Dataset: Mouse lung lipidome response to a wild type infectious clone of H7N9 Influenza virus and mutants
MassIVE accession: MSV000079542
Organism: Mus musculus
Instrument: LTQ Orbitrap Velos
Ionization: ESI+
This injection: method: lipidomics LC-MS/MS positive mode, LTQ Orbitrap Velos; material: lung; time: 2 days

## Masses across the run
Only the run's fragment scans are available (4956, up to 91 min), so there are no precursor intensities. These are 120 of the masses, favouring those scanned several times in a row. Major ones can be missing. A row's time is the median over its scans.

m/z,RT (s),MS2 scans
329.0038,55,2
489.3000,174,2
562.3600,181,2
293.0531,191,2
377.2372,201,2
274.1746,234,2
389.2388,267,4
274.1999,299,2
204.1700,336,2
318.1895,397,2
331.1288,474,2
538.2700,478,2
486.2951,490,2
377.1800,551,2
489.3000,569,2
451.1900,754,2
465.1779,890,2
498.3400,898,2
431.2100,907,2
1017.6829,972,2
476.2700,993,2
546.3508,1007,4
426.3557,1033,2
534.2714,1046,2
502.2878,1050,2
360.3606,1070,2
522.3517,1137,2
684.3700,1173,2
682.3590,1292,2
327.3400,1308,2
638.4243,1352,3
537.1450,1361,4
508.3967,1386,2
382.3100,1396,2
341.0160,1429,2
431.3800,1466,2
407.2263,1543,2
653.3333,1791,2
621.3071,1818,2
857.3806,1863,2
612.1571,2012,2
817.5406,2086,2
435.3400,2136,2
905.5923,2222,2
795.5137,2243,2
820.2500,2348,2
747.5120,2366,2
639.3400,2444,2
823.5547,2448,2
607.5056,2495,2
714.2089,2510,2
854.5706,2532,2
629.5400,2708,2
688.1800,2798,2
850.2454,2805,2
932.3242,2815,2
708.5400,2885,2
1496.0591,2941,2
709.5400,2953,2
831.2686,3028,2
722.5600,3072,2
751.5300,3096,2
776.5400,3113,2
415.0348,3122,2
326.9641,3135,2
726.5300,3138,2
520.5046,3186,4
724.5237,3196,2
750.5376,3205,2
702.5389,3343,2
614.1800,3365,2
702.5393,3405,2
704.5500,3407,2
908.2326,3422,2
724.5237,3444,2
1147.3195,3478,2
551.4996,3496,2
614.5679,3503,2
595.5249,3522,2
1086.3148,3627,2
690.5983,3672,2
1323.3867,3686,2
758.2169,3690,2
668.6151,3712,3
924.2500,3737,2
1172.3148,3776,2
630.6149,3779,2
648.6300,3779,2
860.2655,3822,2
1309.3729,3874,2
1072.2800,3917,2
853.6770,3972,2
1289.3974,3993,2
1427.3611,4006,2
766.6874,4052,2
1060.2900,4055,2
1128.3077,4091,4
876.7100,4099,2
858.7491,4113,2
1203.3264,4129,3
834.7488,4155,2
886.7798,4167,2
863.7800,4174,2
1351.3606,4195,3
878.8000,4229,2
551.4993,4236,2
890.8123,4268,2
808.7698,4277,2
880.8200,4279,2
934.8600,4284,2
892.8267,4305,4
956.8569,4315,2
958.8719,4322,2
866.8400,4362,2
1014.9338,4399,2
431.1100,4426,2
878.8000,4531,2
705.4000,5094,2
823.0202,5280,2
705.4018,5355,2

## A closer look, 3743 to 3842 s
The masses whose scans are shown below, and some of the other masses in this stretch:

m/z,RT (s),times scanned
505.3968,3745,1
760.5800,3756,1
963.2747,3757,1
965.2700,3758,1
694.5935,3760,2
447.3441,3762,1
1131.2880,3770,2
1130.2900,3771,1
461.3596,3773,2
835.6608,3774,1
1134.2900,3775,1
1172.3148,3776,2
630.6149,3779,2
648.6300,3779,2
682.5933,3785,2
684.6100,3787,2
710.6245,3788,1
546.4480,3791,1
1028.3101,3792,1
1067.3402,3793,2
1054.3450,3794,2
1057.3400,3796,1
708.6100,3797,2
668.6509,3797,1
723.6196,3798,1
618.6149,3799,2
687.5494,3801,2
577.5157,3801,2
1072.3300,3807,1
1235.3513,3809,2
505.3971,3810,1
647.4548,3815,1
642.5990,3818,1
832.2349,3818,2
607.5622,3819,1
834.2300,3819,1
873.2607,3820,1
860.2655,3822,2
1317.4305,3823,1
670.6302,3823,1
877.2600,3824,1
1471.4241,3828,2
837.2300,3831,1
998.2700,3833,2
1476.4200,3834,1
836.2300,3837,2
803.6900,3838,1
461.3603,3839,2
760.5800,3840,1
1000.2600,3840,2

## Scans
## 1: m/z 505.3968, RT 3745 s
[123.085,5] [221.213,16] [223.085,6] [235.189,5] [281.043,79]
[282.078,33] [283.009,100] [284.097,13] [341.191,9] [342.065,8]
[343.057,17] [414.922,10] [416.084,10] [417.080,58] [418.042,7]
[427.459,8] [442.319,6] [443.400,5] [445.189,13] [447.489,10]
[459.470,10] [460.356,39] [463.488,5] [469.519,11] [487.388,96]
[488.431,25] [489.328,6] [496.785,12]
Ion formula probably C30H53N2O4+. Much of the strong signal is not assigned to this ion.

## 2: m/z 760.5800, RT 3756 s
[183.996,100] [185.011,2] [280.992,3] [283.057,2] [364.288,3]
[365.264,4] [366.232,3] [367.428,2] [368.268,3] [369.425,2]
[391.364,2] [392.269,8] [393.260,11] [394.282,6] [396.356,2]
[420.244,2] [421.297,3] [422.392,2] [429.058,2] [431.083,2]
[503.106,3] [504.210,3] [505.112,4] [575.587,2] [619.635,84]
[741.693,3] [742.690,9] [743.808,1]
Ion formula probably C42H83NO8P+. A better scan would help confirm this.

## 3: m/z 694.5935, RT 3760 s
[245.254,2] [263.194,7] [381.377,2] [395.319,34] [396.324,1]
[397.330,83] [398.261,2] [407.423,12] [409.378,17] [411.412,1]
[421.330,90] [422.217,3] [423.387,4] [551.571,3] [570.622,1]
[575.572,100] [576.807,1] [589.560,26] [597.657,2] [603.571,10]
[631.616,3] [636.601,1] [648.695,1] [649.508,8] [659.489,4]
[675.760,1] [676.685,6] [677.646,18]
C42H80NO6+; most likely C42H76O6 as [M+NH4]+. No structure assigned. Confidence 0.76.
Peaks: 603.571 = C40H75O3+ (C2H5NO3 lost); 575.572 = C39H75O2+; 421.330 = C26H45O4+; 407.423 = C28H55O+; 397.330 = C24H45O4+

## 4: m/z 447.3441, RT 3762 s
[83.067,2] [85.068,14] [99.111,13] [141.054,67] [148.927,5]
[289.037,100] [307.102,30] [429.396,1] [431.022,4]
Ion formula probably C28H47O4+. A better scan would help confirm this. Much of the strong signal is not assigned to this ion.

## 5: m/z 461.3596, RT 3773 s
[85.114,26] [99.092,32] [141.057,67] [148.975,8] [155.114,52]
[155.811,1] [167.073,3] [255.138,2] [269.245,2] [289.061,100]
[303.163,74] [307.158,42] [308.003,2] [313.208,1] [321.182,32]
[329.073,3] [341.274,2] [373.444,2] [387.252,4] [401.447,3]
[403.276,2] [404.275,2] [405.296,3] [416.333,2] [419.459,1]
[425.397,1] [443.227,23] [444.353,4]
Ion formula C29H49O4+; adduct and structure open. A better scan would help confirm this. Much of the strong signal is not assigned to this ion.

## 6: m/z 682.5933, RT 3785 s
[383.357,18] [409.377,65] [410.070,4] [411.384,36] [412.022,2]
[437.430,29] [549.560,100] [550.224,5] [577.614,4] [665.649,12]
Ion formula C41H80NO6+; adduct and structure open. A better scan would help confirm this.

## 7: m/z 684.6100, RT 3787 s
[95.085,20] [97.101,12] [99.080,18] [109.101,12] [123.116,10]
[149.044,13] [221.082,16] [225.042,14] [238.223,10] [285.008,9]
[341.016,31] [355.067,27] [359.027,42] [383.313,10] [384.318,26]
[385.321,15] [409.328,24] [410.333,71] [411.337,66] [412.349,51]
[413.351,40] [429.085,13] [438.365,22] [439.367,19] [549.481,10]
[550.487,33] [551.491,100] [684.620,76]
Small ions: 123.116 C9H15+, 109.101 C8H13+, 99.080 C6H11O+, 97.101 C7H13+, 95.085 C7H11+. Formula: undetermined. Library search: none.

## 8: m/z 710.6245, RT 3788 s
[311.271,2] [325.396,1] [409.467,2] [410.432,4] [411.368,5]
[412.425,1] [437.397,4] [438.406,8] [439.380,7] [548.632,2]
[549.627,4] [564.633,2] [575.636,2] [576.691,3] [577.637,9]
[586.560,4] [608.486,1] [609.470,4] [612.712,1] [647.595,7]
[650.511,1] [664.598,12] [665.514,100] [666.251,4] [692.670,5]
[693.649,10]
Ion formula probably C43H84NO6+. Much of the strong signal is not assigned to this ion.

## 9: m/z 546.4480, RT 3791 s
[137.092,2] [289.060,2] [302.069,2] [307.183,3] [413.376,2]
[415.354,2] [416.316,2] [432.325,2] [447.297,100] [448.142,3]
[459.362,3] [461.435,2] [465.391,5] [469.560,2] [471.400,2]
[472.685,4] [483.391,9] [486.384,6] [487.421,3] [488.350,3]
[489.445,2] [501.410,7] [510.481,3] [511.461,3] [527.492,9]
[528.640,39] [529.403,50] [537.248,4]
Ion formula probably C34H60NO4+. A better scan would help confirm this. Much of the strong signal is not assigned to this ion.

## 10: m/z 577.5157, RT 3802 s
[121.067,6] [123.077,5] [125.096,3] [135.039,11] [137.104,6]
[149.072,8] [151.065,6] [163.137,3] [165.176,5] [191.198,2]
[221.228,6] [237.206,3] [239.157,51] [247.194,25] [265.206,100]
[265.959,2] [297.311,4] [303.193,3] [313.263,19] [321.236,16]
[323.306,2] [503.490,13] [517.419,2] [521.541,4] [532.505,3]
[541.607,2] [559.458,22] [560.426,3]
Ion formula C37H69O4+; adduct and structure open. A better scan would help confirm this.

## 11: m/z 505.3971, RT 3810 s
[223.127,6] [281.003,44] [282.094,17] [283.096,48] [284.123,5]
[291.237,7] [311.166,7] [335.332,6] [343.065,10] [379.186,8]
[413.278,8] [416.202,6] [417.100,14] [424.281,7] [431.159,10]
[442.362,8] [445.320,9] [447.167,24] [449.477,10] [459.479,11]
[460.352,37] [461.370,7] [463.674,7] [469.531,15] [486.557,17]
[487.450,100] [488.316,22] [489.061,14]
Likely siloxane background ion. A better scan would help confirm this. Confidence 0.93.

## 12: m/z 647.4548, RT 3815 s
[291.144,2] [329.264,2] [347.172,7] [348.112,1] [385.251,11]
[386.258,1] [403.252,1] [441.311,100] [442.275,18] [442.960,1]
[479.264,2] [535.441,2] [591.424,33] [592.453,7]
Ion formula C42H64O3P+; adduct and structure open. A better scan would help confirm this.

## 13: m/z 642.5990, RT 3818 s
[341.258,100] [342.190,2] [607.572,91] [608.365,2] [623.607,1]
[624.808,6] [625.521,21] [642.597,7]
Ion formula C39H80NO5+; adduct and structure open.

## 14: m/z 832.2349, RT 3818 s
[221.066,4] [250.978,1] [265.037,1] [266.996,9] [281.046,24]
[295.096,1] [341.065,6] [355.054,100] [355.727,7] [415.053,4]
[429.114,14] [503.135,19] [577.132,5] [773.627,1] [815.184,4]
Likely siloxane background ion. A better scan would help confirm this. Confidence 0.93.

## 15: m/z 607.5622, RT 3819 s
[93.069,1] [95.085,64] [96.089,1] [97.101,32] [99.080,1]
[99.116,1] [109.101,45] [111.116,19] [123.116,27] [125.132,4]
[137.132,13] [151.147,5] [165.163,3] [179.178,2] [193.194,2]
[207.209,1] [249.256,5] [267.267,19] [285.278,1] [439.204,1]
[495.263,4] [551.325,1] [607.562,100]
Ion formula C39H75O4+; adduct and structure open. Confidence 1.00.
Peaks: 607.562 = C39H75O4+ (precursor); 267.267 = C18H35O+; 249.256 = C18H33+; 165.163 = C12H21+; 151.147 = C11H19+; 137.132 = C10H17+; 125.132 = C9H17+; 123.116 = C9H15+; 111.116 = C8H15+; 109.101 = C8H13+; 97.101 = C7H13+; 95.085 = C7H11+

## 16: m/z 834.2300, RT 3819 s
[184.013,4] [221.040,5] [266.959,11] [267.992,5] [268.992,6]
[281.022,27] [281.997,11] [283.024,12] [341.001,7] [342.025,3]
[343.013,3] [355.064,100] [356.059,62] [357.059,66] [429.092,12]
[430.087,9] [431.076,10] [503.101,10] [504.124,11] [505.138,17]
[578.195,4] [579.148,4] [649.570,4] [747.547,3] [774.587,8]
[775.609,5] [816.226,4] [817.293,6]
Likely siloxane background ion. A better scan would help confirm this. Confidence 0.90.

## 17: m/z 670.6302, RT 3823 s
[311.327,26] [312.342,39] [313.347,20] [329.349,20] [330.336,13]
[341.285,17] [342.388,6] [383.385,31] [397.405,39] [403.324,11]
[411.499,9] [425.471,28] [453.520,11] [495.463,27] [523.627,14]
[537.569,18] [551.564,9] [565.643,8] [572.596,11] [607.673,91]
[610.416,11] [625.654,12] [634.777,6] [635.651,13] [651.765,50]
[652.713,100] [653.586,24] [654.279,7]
Ion formula probably C41H84NO5+.

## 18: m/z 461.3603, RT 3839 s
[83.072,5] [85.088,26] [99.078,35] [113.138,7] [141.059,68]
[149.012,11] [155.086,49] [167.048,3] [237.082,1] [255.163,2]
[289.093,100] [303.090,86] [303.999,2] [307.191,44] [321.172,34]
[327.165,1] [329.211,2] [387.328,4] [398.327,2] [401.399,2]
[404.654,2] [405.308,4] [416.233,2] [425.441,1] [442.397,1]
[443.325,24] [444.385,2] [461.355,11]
Ion formula C29H49O4+; adduct and structure open. A better scan would help confirm this. Much of the strong signal is not assigned to this ion.

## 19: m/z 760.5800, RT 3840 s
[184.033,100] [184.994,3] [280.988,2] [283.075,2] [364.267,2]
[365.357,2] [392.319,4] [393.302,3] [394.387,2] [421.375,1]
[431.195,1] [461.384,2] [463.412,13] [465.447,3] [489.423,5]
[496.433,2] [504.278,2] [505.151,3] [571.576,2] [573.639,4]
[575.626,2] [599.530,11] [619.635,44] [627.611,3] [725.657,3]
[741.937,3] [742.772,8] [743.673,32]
Ion formula probably C42H83NO8P+. A better scan would help confirm this.

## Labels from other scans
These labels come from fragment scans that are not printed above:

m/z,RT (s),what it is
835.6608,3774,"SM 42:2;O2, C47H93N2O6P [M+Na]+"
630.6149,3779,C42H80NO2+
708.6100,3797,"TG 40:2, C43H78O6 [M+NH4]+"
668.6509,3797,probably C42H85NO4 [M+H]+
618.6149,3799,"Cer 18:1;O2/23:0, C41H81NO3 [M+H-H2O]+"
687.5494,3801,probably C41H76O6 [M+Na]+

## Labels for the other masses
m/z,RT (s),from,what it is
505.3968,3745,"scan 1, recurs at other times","tentatively C30H53N2O4+ (the spectrum may be mixed) (perhaps background, or a peak's tail)"
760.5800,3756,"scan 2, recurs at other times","tentatively C42H83NO8P+ (perhaps background, or a peak's tail)"
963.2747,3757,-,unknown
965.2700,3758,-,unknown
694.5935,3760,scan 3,probably C42H76O6 [M+NH4]+
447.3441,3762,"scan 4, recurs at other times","tentatively C28H47O4+ (the spectrum may be mixed) (perhaps background, or a peak's tail)"
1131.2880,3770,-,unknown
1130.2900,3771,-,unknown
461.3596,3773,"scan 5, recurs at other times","probably C29H49O4+ (the spectrum may be mixed) (perhaps background, or a peak's tail)"
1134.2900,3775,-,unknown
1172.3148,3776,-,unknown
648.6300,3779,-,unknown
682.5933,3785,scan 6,probably C41H80NO6+
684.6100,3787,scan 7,unknown
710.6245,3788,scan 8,tentatively C43H84NO6+ (the spectrum may be mixed)
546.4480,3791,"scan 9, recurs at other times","tentatively C34H60NO4+ (the spectrum may be mixed) (perhaps background, or a peak's tail)"
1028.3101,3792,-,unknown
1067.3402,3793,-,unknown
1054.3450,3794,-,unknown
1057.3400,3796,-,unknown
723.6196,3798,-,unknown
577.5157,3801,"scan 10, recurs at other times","probably C37H69O4+ (perhaps background, or a peak's tail)"
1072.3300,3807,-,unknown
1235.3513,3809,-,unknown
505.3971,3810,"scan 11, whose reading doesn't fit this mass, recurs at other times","unknown (perhaps background, or a peak's tail)"
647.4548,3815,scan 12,probably C42H64O3P+
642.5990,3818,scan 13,probably C39H80NO5+
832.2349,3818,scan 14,probably a siloxane background ion
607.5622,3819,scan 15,C39H75O4+
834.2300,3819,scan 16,probably a siloxane background ion
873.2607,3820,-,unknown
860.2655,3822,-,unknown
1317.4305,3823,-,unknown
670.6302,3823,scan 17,tentatively C41H84NO5+
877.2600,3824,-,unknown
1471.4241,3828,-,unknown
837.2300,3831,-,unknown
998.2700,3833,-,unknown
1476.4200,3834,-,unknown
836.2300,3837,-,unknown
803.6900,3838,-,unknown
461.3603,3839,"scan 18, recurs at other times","probably C29H49O4+ (the spectrum may be mixed) (perhaps background, or a peak's tail)"
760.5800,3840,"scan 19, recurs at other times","tentatively C42H83NO8P+ (perhaps background, or a peak's tail)"
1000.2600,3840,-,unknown